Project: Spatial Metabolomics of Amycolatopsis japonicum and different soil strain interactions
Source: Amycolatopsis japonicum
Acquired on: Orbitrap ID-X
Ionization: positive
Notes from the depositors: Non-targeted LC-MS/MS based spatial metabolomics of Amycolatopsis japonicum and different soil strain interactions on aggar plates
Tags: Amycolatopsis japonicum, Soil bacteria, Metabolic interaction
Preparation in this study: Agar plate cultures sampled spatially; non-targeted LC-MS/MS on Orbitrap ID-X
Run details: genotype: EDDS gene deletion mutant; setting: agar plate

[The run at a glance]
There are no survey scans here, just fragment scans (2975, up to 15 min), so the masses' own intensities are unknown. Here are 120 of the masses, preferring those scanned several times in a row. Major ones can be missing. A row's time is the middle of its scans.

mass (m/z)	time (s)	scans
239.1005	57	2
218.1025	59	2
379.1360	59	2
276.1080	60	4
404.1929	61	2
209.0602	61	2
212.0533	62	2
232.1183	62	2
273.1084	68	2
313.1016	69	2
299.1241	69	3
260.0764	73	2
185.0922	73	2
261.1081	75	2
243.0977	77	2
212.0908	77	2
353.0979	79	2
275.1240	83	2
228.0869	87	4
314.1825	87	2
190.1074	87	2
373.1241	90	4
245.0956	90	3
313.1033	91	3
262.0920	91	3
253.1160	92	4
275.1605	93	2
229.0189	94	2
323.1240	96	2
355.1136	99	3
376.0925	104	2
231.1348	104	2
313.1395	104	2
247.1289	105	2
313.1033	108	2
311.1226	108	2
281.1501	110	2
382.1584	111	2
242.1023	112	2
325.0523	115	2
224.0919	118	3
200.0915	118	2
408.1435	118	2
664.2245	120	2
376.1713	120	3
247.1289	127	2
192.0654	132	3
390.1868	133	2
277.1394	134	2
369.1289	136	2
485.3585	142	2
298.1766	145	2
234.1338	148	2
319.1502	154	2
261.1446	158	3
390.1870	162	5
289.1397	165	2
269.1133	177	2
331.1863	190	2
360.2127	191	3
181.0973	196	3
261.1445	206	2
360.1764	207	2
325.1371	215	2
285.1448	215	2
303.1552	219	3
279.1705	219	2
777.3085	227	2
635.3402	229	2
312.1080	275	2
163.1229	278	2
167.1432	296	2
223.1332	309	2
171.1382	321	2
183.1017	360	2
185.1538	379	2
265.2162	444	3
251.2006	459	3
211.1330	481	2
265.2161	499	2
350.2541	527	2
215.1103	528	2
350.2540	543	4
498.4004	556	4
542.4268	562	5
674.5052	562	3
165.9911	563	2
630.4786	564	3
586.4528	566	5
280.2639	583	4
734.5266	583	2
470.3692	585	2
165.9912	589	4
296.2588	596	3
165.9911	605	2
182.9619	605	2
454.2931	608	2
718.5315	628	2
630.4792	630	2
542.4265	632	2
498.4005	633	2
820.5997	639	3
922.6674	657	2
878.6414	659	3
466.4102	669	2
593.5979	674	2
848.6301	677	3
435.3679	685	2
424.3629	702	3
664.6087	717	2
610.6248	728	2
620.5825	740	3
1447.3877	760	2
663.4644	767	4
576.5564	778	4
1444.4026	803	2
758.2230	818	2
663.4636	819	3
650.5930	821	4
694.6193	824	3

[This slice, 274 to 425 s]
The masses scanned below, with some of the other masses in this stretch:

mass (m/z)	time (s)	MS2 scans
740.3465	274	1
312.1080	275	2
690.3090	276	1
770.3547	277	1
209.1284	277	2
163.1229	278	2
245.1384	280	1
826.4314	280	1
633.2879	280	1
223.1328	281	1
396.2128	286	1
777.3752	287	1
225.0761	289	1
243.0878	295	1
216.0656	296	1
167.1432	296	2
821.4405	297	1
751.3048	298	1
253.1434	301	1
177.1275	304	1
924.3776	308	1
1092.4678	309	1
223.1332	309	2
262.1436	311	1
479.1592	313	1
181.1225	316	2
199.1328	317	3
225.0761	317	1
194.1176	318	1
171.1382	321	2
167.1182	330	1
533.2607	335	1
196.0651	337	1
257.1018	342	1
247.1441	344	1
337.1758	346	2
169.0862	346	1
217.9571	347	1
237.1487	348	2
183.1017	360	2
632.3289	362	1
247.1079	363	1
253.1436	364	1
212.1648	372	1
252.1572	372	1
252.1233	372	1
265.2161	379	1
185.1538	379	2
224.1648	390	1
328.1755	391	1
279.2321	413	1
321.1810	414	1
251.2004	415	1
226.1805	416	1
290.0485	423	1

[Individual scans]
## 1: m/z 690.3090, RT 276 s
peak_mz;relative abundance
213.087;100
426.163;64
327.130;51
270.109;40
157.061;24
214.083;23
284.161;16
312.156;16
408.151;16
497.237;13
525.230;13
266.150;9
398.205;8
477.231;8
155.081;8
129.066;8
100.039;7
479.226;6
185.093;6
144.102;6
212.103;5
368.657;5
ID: By mass alone: 157.061 C6H9N2O3+, 155.081 C7H11N2O2+, 144.102 C7H14NO2+, 129.066 C5H9N2O2+, 100.039 C4H6NO2+.

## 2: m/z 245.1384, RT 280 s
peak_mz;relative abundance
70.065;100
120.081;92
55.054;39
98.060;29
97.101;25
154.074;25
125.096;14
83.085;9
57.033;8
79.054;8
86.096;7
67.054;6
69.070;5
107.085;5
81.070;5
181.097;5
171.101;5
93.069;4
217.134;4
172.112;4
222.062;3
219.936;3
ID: Precursor loses C3H9NO2 to 154.074. By mass alone: 171.101 C9H15O3+, 125.096 C8H13O+, 120.081 C8H10N+, 107.085 C8H11+, 98.060 C5H8NO+, 97.101 C7H13+, 86.096 C5H12N+, 83.085 C6H11+, 81.070 C6H9+, 79.054 C6H7+, 70.065 C4H8N+, 69.070 C5H9+, 67.054 C5H7+, 57.033 C3H5O+, 55.054 C4H7+. Possible markers: 120.081 (phenylalanine immonium), 70.065 (proline immonium).

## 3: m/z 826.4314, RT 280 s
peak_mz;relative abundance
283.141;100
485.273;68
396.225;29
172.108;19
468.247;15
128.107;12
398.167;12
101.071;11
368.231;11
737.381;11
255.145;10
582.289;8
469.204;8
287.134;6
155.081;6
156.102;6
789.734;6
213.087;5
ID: By mass alone: 172.108 C7H14N3O2+, 156.102 C8H14NO2+, 155.081 C7H11N2O2+, 128.107 C7H14NO+, 101.071 C4H9N2O+.

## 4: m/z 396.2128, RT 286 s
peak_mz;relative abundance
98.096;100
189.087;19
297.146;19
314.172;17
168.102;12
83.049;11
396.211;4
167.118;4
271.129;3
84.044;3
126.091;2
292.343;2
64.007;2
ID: By mass alone: 98.096 C6H12N+, 83.049 C5H7O+.

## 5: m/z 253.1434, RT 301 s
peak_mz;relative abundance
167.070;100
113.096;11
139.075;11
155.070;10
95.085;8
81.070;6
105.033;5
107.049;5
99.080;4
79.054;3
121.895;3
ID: Likely formula C14H20O4 ([M+H]+, ion C14H21O4+). (p = 0.89).
Fragment ions:
  81.070: C6H9+
  95.085: C7H11+
  99.080: C6H11O+
  105.033: C7H5O+
  107.049: C7H7O+
  113.096: C7H13O+
  139.075: C8H11O2+
  155.070: C8H11O3+ loss of C6H10O
  167.070: C9H11O3+ loss of C5H10O

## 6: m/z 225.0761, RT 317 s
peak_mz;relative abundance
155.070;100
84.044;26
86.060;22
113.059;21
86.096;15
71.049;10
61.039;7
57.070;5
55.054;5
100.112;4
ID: By mass alone: 155.070 C8H11O3+, 113.059 C6H9O2+, 86.060 C4H8NO+, 84.044 C4H6NO+, 71.049 C4H7O+. Possible markers: 84.044 (glutamate or glutamine fragment).

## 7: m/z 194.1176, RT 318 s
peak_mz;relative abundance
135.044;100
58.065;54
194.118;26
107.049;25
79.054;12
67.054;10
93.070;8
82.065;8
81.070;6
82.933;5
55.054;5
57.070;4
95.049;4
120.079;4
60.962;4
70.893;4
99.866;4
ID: Tentatively (4-carboxyphenyl)methyl-trimethylazanium, C[N+](C)(C)Cc1ccc(C(=O)O)cc1 (C11H16NO2, [M]+). (p = 0.55).
Fragment ions:
  55.054: C4H7+
  57.070: C4H9+
  58.065: C3H8N+
  67.054: C5H7+
  79.054: C6H7+
  81.070: C6H9+
  82.065: C5H8N+
  93.070: C7H9+
  107.049: C7H7O+ loss of C4H9NO
  135.044: C8H7O2+ loss of C3H9N
  194.118: C11H16NO2+ (precursor)
Possible structures for C11H16NO2 [M]+ (probability):
  (4-carboxyphenyl)methyl-trimethylazanium, C[N+](C)(C)Cc1ccc(C(=O)O)cc1, p=0.55
  (3-carboxyphenyl)methyl-trimethylazanium, C[N+](C)(C)Cc1cccc(C(=O)O)c1, p=0.06
  other, p=0.39

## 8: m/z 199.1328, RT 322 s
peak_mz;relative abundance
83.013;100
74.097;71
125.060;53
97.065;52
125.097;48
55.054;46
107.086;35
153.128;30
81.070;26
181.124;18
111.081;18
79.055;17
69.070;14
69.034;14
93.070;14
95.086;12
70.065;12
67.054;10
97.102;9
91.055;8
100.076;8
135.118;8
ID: By mass alone: 111.081 C7H11O+, 97.102 C7H13+, 83.013 C4H3O2+, 81.070 C6H9+, 79.055 C6H7+, 74.097 C4H12N+, 69.070 C5H9+, 69.034 C4H5O+, 67.054 C5H7+, 55.054 C4H7+.

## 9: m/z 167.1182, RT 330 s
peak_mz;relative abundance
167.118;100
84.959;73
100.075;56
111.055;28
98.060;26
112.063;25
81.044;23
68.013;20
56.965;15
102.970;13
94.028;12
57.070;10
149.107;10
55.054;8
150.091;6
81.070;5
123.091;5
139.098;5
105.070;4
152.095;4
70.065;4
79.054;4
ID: Likely formula C9H14N2O ([M+H]+, ion C9H15N2O+). (p = 0.88).
Fragment ions:
  55.054: C4H7+
  57.070: C4H9+
  68.013: C3H2NO+ loss of C6H13N
  70.065: C4H8N+ loss of C5H7NO
  79.054: C6H7+ loss of C3H8N2O
  81.044: C4H5N2+ loss of C5H10O
  81.070: C6H9+ loss of C3H6N2O
  94.028: C5H4NO+ loss of C4H11N
  98.060: C5H8NO+ loss of C4H7N
  100.075: C5H10NO+ loss of C4H5N
  105.070: C8H9+ loss of CH6N2O
  111.055: C5H7N2O+ loss of C4H8
  123.091: C7H11N2+ loss of C2H4O
  149.107: C9H13N2+ loss of H2O
  150.091: C9H12NO+ loss of NH3
  167.118: C9H15N2O+ (precursor)

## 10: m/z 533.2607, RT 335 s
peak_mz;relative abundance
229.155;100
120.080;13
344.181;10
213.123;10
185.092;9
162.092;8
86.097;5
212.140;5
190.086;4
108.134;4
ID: By mass alone: 120.080 C8H10N+. Tentative formulas, best first: C26H37N4O8+ 0.13.

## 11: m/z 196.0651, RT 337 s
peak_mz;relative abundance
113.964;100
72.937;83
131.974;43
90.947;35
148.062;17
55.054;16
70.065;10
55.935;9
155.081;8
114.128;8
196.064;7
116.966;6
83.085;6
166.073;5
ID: Precursor loses CH4S to 148.062. By mass alone: 148.062 C6H6N5+, 70.065 C4H8N+, 55.054 C4H7+.

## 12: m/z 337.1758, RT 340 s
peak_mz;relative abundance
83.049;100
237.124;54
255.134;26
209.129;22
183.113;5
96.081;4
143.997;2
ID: Likely formula C17H24N2O5 ([M+H]+, ion C17H25N2O5+). (p = 0.71).
Fragment ions:
  83.049: C5H7O+
  96.081: C6H10N+
  183.113: C9H15N2O2+
  209.129: C11H17N2O2+
  237.124: C12H17N2O3+
  255.134: C12H19N2O4+ loss of C5H6O

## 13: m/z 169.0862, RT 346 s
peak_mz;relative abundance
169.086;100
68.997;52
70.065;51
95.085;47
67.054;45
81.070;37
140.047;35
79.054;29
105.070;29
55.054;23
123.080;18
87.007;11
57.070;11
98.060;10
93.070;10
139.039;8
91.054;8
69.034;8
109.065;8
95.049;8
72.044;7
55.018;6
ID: Precursor loses CH2O2 to 123.080, C2H4O2 to 109.065, CH2O2 + H2O to 105.070, C2H2O3 to 95.085. By mass alone: 139.039 C7H7O3+, 123.080 C8H11O+, 109.065 C7H9O+, 105.070 C8H9+, 98.060 C5H8NO+, 95.085 C7H11+, 95.049 C6H7O+, 93.070 C7H9+, 91.054 C7H7+, 87.007 C3H3O3+, 81.070 C6H9+, 79.054 C6H7+, 69.034 C4H5O+, 67.054 C5H7+, 57.070 C4H9+, 55.054 C4H7+, 55.018 C3H3O+. Possible markers: 91.054 (benzyl or tropylium).

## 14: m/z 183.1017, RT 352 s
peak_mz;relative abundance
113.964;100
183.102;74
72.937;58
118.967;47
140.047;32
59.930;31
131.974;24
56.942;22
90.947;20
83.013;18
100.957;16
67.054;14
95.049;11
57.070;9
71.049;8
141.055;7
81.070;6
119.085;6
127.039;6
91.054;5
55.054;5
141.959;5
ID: Likely formula C10H14O3 ([M+H]+, ion C10H15O3+). Some main peaks are unassigned, so the spectrum may be mixed.

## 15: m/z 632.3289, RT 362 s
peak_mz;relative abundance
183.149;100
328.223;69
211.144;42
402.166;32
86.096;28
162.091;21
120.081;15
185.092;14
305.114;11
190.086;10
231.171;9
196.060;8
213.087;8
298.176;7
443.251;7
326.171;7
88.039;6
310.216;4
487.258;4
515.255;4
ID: Best ion formula, uncertain: C31H46N5O9+. (p = 0.51).
Fragment ions:
  86.096: C5H12N+
  88.039: C3H6NO2+
  120.081: C8H10N+
  162.091: C10H12NO+
  183.149: C10H19N2O+
  185.092: C8H13N2O3+
  190.086: C11H12NO2+
  196.060: C9H10NO4+
  211.144: C11H19N2O2+
  213.087: C9H13N2O4+
  298.176: C14H24N3O4+
  305.114: C18H15N3O2+•
  310.216: C21H28NO+
  326.171: C15H24N3O5+
  328.223: C16H30N3O4+
  402.166: C20H24N3O6+
  487.258: C30H35N2O4+

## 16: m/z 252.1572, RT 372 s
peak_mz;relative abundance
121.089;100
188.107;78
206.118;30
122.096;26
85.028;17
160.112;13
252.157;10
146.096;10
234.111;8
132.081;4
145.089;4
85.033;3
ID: Best ion formula, uncertain: C12H23NNaO3+. Another ion of the same compound would help confirm this. (p = 0.74).
Fragment ions:
  85.028: C4H5O2+
  121.089: C8H11N+•
  122.096: C8H12N+
  132.081: C9H10N+
  146.096: C10H12N+
  160.112: C11H14N+
  252.157: C12H23NNaO3+ (precursor)

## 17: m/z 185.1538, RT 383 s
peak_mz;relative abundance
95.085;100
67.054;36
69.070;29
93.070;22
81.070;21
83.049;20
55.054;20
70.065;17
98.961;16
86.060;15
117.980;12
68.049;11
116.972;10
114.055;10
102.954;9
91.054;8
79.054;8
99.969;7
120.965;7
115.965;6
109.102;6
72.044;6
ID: By mass alone: 95.085 C7H11+, 83.049 C5H7O+, 81.070 C6H9+, 69.070 C5H9+, 67.054 C5H7+, 55.054 C4H7+.

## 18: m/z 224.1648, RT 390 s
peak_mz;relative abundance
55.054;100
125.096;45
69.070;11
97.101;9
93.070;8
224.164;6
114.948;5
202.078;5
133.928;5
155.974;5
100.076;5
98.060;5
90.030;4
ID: Best ion formula, uncertain: C13H22NO2+. (p = 0.82).
Fragment ions:
  55.054: C4H7+
  69.070: C5H9+
  93.070: C7H9+
  97.101: C7H13+
  98.060: C5H8NO+
  100.076: C5H10NO+
  125.096: C8H13O+ loss of C5H9NO
  224.164: C13H22NO2+ (precursor)

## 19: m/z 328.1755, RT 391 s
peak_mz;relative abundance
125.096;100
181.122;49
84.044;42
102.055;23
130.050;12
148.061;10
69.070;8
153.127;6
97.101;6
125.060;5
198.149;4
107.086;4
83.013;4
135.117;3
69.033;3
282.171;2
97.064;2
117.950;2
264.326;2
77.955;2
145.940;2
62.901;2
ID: Likely formula C16H25NO6 ([M+H]+, ion C16H26NO6+). (p = 0.96).
Fragment ions:
  69.070: C5H9+
  84.044: C4H6NO+
  97.101: C7H13+
  102.055: C4H8NO2+
  107.086: C8H11+
  125.060: C7H9O2+
  125.096: C8H13O+
  130.050: C5H8NO3+
  148.061: C5H10NO4+
  153.127: C10H17O+
  181.122: C11H17O2+
  198.149: C11H20NO2+
Possible structures for C16H25NO6 [M+H]+ (probability):
  CCCCC=C(C)C(=O)C(C)C(=O)NC(CCC(=O)O)C(=O)O (in silico), p=0.13
  other, p=0.87

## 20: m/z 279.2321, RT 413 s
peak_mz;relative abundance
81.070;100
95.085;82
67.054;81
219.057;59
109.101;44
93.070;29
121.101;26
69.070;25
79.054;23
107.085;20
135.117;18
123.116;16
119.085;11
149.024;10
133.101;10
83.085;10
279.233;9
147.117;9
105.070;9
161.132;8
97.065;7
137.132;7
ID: Ion formula C18H31O2+; adduct and structure open. (p = 1.00). Likely class: Fatty Acyls.
Fragment ions:
  67.054: C5H7+
  69.070: C5H9+
  79.054: C6H7+
  81.070: C6H9+
  83.085: C6H11+
  93.070: C7H9+
  95.085: C7H11+
  97.065: C6H9O+
  105.070: C8H9+
  107.085: C8H11+
  109.101: C8H13+
  119.085: C9H11+
  121.101: C9H13+
  123.116: C9H15+
  133.101: C10H13+
  135.117: C10H15+
  137.132: C10H17+
  147.117: C11H15+
  161.132: C12H17+
  279.233: C18H31O2+ (precursor)

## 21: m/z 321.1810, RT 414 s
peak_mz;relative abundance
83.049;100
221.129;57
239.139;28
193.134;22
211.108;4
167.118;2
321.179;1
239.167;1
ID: Likely formula C17H24N2O4 ([M+H]+, ion C17H25N2O4+). (p = 0.85).
Fragment ions:
  83.049: C5H7O+
  193.134: C11H17N2O+
  211.108: C10H15N2O3+
  221.129: C12H17N2O2+
  239.139: C12H19N2O3+ loss of C5H6O
  321.179: C17H25N2O4+ (precursor)

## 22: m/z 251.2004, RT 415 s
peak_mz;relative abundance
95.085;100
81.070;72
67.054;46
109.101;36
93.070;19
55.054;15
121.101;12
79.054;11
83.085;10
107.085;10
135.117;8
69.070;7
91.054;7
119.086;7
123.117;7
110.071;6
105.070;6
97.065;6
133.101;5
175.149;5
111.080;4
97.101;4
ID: Ion formula C16H27O2+; adduct and structure open. (p = 1.00). Likely class: Fatty Acyls.
Fragment ions:
  55.054: C4H7+
  67.054: C5H7+
  69.070: C5H9+
  79.054: C6H7+
  81.070: C6H9+
  83.085: C6H11+
  91.054: C7H7+
  93.070: C7H9+
  95.085: C7H11+
  97.065: C6H9O+
  105.070: C8H9+
  107.085: C8H11+
  109.101: C8H13+
  111.080: C7H11O+
  119.086: C9H11+
  121.101: C9H13+
  123.117: C9H15+
  133.101: C10H13+
  135.117: C10H15+

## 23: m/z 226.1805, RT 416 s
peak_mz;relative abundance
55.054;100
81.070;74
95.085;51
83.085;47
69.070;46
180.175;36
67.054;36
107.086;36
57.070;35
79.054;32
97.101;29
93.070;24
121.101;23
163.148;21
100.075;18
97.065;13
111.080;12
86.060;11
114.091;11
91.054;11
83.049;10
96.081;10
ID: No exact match. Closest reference: FA 13:1;O2 ([M+H-H2O]+ 227.1642), shifted by -0.9840 (+HN -O). 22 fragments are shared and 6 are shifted. Ion formula C13H24NO2+. Most simply O replaced by NH (such as acid to amide), position undetermined. Treat the relationship as a lead only.
Fragment ions:
  55.054: C4H7+
  57.070: C4H9+
  67.054: C5H7+
  69.070: C5H9+
  79.054: C6H7+
  81.070: C6H9+
  83.049: C5H7O+
  83.085: C6H11+
  93.070: C7H9+
  95.085: C7H11+
  96.081: C6H10N+
  97.065: C6H9O+
  97.101: C7H13+
  100.075: C5H10NO+
  107.086: C8H11+
  111.080: C7H11O+
  114.091: C6H12NO+
  121.101: C9H13+
  163.148: C12H19+ loss of CH5NO2
  180.175: C12H22N+ loss of CH2O2

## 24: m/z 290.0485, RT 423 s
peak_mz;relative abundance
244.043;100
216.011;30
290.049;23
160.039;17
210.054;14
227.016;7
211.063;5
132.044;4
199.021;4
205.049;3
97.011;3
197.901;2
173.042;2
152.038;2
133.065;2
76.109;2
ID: Likely formula C14H11NO4S ([M+H]+, ion C14H12NO4S+). (p = 0.86).
Fragment ions:
  132.044: C8H6NO+
  160.039: C9H6NO2+
  210.054: C13H8NO2+ loss of CH4O2S
  216.011: C11H6NO2S+ loss of C3H6O2
  227.016: C13H7O2S+ loss of CH5NO2
  244.043: C13H10NO2S+ loss of CH2O2
  290.049: C14H12NO4S+ (precursor)

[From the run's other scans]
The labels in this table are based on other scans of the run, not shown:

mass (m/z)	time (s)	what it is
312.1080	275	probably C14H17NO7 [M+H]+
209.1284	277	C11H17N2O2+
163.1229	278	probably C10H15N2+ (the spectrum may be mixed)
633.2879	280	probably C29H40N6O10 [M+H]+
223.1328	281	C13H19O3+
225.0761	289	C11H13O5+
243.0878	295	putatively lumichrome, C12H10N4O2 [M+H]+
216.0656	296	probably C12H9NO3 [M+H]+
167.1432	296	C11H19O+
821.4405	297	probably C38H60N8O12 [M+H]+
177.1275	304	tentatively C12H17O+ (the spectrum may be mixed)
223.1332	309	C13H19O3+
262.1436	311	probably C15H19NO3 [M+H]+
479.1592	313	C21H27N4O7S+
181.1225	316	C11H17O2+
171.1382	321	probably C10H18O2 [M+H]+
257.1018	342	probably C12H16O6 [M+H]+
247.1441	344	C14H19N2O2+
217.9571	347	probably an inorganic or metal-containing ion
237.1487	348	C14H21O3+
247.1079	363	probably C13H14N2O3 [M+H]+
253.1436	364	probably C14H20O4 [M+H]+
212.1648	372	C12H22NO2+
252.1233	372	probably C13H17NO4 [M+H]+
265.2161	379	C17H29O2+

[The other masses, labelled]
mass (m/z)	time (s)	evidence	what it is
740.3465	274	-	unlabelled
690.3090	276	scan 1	unlabelled
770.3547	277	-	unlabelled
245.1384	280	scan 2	unlabelled
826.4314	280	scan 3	unlabelled
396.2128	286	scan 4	unlabelled
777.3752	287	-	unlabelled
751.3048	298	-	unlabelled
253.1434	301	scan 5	probably C14H20O4 [M+H]+
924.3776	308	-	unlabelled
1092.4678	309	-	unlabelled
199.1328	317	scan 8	unlabelled
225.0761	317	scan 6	unlabelled
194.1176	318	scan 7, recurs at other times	tentatively (4-carboxyphenyl)methyl-trimethylazanium, C11H16NO2 [M]+, usually a lab contaminant (perhaps background, or a peak's tail)
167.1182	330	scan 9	probably C9H14N2O [M+H]+
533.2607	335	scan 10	unlabelled
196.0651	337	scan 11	unlabelled
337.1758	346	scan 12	probably C17H24N2O5 [M+H]+
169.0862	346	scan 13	unlabelled
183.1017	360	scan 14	probably C10H14O3 [M+H]+ (the spectrum may be mixed)
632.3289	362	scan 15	tentatively C31H46N5O9+
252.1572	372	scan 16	tentatively C12H23NNaO3+
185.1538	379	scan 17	unlabelled
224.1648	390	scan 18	tentatively C13H22NO2+
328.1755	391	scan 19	probably C16H25NO6 [M+H]+
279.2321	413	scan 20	C18H31O2+
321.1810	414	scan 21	probably C17H24N2O4 [M+H]+
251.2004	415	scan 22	C16H27O2+
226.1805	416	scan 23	C13H24NO2+
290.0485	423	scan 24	probably C14H11NO4S [M+H]+